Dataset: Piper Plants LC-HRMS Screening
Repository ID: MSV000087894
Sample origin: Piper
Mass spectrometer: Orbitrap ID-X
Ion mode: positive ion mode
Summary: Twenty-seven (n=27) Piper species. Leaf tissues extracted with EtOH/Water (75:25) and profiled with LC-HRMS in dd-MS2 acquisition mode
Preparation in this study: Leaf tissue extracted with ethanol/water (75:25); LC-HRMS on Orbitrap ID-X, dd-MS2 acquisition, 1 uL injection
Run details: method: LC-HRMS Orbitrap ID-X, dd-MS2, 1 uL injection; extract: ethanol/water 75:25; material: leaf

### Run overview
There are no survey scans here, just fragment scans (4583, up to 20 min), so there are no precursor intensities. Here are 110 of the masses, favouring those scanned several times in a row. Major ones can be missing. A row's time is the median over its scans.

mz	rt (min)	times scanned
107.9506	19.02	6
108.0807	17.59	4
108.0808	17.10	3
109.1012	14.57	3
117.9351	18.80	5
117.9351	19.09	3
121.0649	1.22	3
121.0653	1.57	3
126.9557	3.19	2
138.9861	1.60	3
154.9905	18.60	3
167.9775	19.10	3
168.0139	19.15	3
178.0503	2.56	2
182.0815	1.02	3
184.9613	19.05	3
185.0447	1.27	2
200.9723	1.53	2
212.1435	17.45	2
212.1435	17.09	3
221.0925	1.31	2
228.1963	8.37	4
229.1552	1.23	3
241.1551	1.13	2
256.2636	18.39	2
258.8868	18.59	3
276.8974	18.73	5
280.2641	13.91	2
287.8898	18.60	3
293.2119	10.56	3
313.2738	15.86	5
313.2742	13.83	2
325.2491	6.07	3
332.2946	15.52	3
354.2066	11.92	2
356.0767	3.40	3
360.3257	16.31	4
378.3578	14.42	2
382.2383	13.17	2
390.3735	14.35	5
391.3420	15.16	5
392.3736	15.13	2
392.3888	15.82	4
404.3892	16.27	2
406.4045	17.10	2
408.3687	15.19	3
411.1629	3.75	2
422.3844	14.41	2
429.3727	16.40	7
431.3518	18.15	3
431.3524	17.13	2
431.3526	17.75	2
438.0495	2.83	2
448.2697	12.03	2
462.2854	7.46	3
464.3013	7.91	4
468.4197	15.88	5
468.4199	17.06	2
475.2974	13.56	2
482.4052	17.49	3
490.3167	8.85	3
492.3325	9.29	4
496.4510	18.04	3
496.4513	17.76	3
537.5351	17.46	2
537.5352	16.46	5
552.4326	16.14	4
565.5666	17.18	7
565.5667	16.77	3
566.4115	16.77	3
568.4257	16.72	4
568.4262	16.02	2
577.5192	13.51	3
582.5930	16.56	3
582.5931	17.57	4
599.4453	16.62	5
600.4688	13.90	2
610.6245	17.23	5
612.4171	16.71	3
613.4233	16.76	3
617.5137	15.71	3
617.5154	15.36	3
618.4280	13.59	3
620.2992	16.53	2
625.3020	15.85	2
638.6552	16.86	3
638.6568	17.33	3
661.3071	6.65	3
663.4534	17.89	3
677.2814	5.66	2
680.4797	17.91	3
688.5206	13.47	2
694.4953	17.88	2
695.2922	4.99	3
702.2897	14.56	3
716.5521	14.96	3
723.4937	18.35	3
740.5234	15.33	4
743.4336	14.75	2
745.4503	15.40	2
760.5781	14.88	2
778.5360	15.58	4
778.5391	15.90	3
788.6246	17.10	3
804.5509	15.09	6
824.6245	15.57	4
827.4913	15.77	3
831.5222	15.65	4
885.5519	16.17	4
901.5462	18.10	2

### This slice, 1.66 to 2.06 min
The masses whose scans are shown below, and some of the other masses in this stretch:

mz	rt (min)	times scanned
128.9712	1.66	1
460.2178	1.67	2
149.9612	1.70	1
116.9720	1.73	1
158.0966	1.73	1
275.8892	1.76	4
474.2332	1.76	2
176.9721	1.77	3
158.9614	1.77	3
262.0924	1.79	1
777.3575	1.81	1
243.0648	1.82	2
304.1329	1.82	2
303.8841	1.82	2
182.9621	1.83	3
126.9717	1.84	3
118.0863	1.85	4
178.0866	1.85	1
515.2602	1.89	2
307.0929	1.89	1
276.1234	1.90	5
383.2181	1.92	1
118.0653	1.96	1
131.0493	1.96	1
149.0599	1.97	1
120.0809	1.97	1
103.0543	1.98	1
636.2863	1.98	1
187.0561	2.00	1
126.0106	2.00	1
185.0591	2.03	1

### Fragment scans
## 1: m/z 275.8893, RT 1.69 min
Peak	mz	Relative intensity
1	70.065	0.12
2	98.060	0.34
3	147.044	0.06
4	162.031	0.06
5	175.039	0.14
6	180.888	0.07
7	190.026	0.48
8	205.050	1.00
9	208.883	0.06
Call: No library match. Formula: undetermined. Small ions: 70.065 C4H8N+.

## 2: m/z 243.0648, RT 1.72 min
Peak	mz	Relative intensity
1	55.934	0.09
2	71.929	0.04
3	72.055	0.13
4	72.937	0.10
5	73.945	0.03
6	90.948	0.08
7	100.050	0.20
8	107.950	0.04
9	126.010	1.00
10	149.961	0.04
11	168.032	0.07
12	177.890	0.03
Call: Ion C9H12ClN4O2+, likely [M+H]+ of C9H11ClN4O2; structure open. Confidence 0.97.
Assigned peaks:
- m/z 168.032 C7H7ClN3+ (C2H5NO2 lost)
- m/z 126.010 C6H5ClN+
- m/z 100.050 C3H6N3O+

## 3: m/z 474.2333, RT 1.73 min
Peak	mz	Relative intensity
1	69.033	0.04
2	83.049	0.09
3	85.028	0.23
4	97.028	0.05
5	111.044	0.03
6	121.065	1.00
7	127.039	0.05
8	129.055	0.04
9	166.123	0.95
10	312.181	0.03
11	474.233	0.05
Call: Composition C22H36NO10+; not identified further. Confidence 0.96.
Assigned peaks:
- m/z 474.233 C22H36NO10+ (precursor)
- m/z 166.123 C10H16NO+
- m/z 127.039 C6H7O3+
- m/z 121.065 C8H9O+
- m/z 97.028 C5H5O2+
- m/z 85.028 C4H5O2+
- m/z 83.049 C5H7O+

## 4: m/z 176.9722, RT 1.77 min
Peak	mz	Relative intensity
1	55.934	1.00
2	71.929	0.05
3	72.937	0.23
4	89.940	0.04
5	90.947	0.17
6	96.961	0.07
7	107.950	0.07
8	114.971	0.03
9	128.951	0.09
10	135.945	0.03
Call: Likely inorganic or metal-containing ion. Confidence 0.80.

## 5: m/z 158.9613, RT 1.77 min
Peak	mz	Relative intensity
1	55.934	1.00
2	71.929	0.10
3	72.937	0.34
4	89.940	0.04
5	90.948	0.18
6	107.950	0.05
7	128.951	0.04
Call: Likely salt cluster ion. Confidence 0.80.

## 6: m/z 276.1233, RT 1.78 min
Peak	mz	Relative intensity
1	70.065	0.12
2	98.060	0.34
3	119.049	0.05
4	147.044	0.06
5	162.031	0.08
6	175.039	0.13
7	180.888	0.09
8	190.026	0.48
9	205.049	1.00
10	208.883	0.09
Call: Ion C15H18NO4+, likely [M+H]+ of C15H17NO4; structure open. Confidence 0.99.
Possible structures for C15H17NO4 [M+H]+ (probability):
- COc1cc2c(cc1C=CC(=O)N1CCCC1)OCO2 (0.49)
- COc1cc(C=CC(=O)N2CCCC2)cc2c1OCO2 (0.05)
- not listed (0.46)
Assigned peaks:
- m/z 205.049 C11H9O4+ (C4H9N lost)
- m/z 190.026 C10H6O4+•
- m/z 175.039 C10H7O3+
- m/z 147.044 C9H7O2+
- m/z 119.049 C8H7O+
- m/z 98.060 C5H8NO+
- m/z 70.065 C4H8N+

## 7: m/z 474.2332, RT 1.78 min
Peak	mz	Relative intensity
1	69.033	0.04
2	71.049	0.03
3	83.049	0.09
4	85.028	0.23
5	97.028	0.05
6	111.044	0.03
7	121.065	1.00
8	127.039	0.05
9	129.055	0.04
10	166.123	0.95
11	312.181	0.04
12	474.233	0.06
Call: Ion C22H36NO10+, likely [M+H]+ of C22H35NO10; structure open. Confidence 0.90.
Possible structures for C22H35NO10 [M+H]+ (probability):
- CC1OC(Oc2ccc(CCN(C)C)cc2)C(O)C(OC2OC(CO)C(O)C(O)C2O)C1O (in silico) (0.12)
- CC1OC(Oc2ccc(CCN(C)C)cc2)C(O)C(O)C1OC1OC(CO)C(O)C(O)C1O (in silico) (0.04)
- not listed (0.84)
Assigned peaks:
- m/z 474.233 C22H36NO10+ (precursor)
- m/z 166.123 C10H16NO+
- m/z 127.039 C6H7O3+
- m/z 121.065 C8H9O+
- m/z 97.028 C5H5O2+
- m/z 85.028 C4H5O2+
- m/z 83.049 C5H7O+

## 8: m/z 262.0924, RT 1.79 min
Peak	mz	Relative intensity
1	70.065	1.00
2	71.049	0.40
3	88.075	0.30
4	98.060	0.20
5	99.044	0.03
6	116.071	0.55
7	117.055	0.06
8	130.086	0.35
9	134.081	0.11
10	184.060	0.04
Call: Composition C10H16NO7+; not identified further. Confidence 0.99. Likely class: Carboxylic acids and derivatives.
Assigned peaks:
- m/z 134.081 C5H12NO3+
- m/z 130.086 C6H12NO2+
- m/z 117.055 C5H9O3+
- m/z 116.071 C5H10NO2+
- m/z 98.060 C5H8NO+
- m/z 88.075 C4H10NO+
- m/z 71.049 C4H7O+
- m/z 70.065 C4H8N+

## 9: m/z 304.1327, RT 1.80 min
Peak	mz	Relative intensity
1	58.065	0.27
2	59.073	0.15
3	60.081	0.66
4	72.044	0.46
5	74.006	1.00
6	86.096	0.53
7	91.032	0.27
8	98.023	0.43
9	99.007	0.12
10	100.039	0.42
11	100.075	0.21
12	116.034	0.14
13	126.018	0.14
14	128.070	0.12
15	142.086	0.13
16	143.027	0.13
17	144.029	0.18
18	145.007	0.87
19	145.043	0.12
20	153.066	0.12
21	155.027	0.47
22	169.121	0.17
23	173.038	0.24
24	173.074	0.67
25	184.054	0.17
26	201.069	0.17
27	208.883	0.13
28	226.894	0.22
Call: Best ion formula, uncertain: C12H22N3O4S+. Confidence 0.70.
Assigned peaks:
- m/z 201.069 C8H13N2O2S+
- m/z 184.054 C7H10N3OS+
- m/z 173.074 C7H13N2OS+
- m/z 173.038 C6H9N2O2S+
- m/z 155.027 C6H7N2OS+
- m/z 153.066 C7H9N2O2+
- m/z 145.043 C5H9N2OS+
- m/z 145.007 C4H5N2O2S+
- m/z 144.029 C5H6NO4+
- m/z 143.027 C5H7N2OS+
- m/z 142.086 C7H12NO2+
- m/z 128.070 C6H10NO2+
- m/z 126.018 C5H4NO3+
- m/z 116.034 C4H6NO3+
- m/z 100.075 C5H10NO+
- m/z 100.039 C4H6NO2+
- m/z 99.007 C4H3O3+
- m/z 98.023 C4H4NO2+
- m/z 91.032 C2H7N2S+
- m/z 86.096 C5H12N+
- m/z 74.006 C2H4NS+
- m/z 72.044 C3H6NO+
- m/z 60.081 C3H10N+
- m/z 58.065 C3H8N+

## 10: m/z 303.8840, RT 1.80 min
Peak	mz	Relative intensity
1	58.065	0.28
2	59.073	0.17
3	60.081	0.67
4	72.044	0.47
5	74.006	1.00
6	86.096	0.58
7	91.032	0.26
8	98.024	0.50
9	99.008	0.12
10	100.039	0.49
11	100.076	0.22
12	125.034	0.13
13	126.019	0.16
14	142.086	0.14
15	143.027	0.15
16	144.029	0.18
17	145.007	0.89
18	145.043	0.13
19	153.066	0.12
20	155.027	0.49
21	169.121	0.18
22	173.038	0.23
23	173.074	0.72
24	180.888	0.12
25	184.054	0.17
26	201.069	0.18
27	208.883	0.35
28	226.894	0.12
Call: Likely inorganic or metal-containing ion. This scan alone may not settle the call. Confidence 0.78.

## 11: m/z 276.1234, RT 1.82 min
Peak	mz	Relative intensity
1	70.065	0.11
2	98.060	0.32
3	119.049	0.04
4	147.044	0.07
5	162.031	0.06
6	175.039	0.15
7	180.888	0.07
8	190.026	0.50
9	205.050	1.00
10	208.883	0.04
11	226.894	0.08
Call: Ion C15H18NO4+, likely [M+H]+ of C15H17NO4; structure open. Confidence 0.99.
Possible structures for C15H17NO4 [M+H]+ (probability):
- COc1cc2c(cc1C=CC(=O)N1CCCC1)OCO2 (0.49)
- COc1cc(C=CC(=O)N2CCCC2)cc2c1OCO2 (0.05)
- not listed (0.46)
Assigned peaks:
- m/z 205.050 C11H9O4+ (C4H9N lost)
- m/z 190.026 C10H6O4+•
- m/z 175.039 C10H7O3+
- m/z 147.044 C9H7O2+
- m/z 119.049 C8H7O+
- m/z 98.060 C5H8NO+
- m/z 70.065 C4H8N+

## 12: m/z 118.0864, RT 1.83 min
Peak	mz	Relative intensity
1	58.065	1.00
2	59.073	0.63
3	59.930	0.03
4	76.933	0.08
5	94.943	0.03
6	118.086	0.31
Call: Composition C5H12NO2+; not identified further. Confidence 1.00.
Assigned peaks:
- m/z 118.086 C5H12NO2+ (precursor)
- m/z 58.065 C3H8N+ (C2H4O2 lost)

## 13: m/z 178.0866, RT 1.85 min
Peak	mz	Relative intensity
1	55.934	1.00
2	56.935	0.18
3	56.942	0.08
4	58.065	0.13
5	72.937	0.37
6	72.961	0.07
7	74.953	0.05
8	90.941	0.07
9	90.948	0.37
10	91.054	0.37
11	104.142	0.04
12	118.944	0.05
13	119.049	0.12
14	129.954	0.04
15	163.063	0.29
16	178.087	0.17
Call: Best ion formula, uncertain: C10H12NO2+. This ion alone may not settle the call. Much of the strong signal is not assigned to this ion.

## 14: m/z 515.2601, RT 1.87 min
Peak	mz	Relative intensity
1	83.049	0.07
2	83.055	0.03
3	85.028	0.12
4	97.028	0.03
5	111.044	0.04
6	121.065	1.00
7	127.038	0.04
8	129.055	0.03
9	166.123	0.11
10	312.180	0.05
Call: Composition C24H39N2O10+; not identified further. This ion alone may not settle the call. Confidence 0.91.
Assigned peaks:
- m/z 312.180 C16H26NO5+
- m/z 166.123 C10H16NO+
- m/z 121.065 C8H9O+
- m/z 85.028 C4H5O2+
- m/z 83.049 C5H7O+

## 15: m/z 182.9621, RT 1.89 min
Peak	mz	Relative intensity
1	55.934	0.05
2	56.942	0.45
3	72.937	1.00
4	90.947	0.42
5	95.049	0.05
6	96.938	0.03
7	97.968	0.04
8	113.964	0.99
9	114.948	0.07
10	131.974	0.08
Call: Likely inorganic or metal-containing ion. Confidence 0.80.

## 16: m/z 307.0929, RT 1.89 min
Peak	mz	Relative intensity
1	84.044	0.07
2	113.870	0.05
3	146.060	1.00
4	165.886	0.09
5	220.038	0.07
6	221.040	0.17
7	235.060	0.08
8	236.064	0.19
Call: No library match. Formula candidates: C14H15N2O6+, score 0.44. Small ions: 84.044 C4H6NO+.

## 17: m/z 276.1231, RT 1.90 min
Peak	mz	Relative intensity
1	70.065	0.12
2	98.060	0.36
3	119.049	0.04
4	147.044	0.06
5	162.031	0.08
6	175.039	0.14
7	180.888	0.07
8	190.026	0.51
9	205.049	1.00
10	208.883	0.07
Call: Ion C15H18NO4+, likely [M+H]+ of C15H17NO4; structure open. Confidence 0.99.
Possible structures for C15H17NO4 [M+H]+ (probability):
- COc1cc2c(cc1C=CC(=O)N1CCCC1)OCO2 (0.49)
- COc1cc(C=CC(=O)N2CCCC2)cc2c1OCO2 (0.05)
- not listed (0.46)
Assigned peaks:
- m/z 205.049 C11H9O4+ (C4H9N lost)
- m/z 190.026 C10H6O4+•
- m/z 175.039 C10H7O3+
- m/z 147.044 C9H7O2+
- m/z 98.060 C5H8NO+
- m/z 70.065 C4H8N+

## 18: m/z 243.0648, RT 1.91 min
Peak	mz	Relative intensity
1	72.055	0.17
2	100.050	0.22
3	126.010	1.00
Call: Ion C9H12ClN4O2+, likely [M+H]+ of C9H11ClN4O2; structure open. Confidence 0.97.
Assigned peaks:
- m/z 126.010 C6H5ClN+
- m/z 100.050 C3H6N3O+

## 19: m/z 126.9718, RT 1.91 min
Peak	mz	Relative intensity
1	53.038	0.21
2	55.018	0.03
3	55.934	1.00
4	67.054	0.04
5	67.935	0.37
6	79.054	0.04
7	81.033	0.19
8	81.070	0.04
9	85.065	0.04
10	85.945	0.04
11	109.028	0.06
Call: Probably not a sample metabolite as such: iron adduct ion, FeC3H5NO+. Confidence 0.97.

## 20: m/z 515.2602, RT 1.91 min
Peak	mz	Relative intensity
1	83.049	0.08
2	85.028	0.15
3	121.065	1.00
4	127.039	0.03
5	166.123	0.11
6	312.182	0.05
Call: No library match. Formula candidates: C24H39N2O10+, score 0.51. If C24H39N2O10+: peaks explained: 166.123 C10H16NO+, 121.065 C8H9O+, 85.028 C4H5O2+, 83.049 C5H7O+.

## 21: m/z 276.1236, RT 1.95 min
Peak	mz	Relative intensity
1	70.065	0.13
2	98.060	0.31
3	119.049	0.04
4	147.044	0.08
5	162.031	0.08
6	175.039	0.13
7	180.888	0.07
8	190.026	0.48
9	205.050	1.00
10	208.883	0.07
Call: Ion C15H18NO4+, likely [M+H]+ of C15H17NO4; structure open. Confidence 0.99.
Possible structures for C15H17NO4 [M+H]+ (probability):
- COc1cc2c(cc1C=CC(=O)N1CCCC1)OCO2 (0.49)
- COc1cc(C=CC(=O)N2CCCC2)cc2c1OCO2 (0.05)
- not listed (0.46)
Assigned peaks:
- m/z 205.050 C11H9O4+ (C4H9N lost)
- m/z 190.026 C10H6O4+•
- m/z 175.039 C10H7O3+
- m/z 147.044 C9H7O2+
- m/z 98.060 C5H8NO+
- m/z 70.065 C4H8N+

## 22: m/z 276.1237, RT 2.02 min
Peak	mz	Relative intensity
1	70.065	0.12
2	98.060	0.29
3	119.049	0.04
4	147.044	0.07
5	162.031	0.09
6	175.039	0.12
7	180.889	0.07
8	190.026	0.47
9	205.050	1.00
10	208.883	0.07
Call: Ion C15H18NO4+, likely [M+H]+ of C15H17NO4; structure open. Confidence 0.99.
Possible structures for C15H17NO4 [M+H]+ (probability):
- COc1cc2c(cc1C=CC(=O)N1CCCC1)OCO2 (0.49)
- COc1cc(C=CC(=O)N2CCCC2)cc2c1OCO2 (0.05)
- not listed (0.46)
Assigned peaks:
- m/z 205.050 C11H9O4+ (C4H9N lost)
- m/z 190.026 C10H6O4+•
- m/z 175.039 C10H7O3+
- m/z 147.044 C9H7O2+
- m/z 119.049 C8H7O+
- m/z 98.060 C5H8NO+
- m/z 70.065 C4H8N+

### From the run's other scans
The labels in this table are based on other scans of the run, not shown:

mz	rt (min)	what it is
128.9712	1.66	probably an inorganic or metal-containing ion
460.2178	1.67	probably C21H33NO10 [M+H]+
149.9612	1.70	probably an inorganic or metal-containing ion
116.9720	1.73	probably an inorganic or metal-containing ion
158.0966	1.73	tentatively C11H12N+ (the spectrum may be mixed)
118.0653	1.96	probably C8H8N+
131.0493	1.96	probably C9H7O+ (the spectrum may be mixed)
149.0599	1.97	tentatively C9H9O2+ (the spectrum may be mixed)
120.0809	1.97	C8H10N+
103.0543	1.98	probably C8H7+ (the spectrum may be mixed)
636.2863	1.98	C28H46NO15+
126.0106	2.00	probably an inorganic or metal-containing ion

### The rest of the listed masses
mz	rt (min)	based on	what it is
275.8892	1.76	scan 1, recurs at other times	unlabelled (perhaps background, or a peak's tail)
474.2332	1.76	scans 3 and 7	probably C22H35NO10 [M+H]+
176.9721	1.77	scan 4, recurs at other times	probably an inorganic or metal-containing ion (perhaps background, or a peak's tail)
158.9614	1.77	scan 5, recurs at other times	probably a salt cluster ion (perhaps background, or a peak's tail)
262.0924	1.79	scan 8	C10H16NO7+
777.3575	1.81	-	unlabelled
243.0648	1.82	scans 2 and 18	probably C9H11ClN4O2 [M+H]+
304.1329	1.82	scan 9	tentatively C12H22N3O4S+
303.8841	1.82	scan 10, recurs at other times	probably an inorganic or metal-containing ion (perhaps background, or a peak's tail)
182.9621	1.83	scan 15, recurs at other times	probably an inorganic or metal-containing ion (perhaps background, or a peak's tail)
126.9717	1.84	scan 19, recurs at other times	probably an iron adduct ion (perhaps background, or a peak's tail)
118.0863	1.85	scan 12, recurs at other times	C5H12NO2+ (perhaps background, or a peak's tail)
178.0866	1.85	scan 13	tentatively C10H12NO2+ (the spectrum may be mixed)
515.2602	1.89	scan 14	probably C24H39N2O10+
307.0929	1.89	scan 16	unlabelled
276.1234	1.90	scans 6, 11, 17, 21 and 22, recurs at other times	probably C15H17NO4 [M+H]+ (perhaps background, or a peak's tail)
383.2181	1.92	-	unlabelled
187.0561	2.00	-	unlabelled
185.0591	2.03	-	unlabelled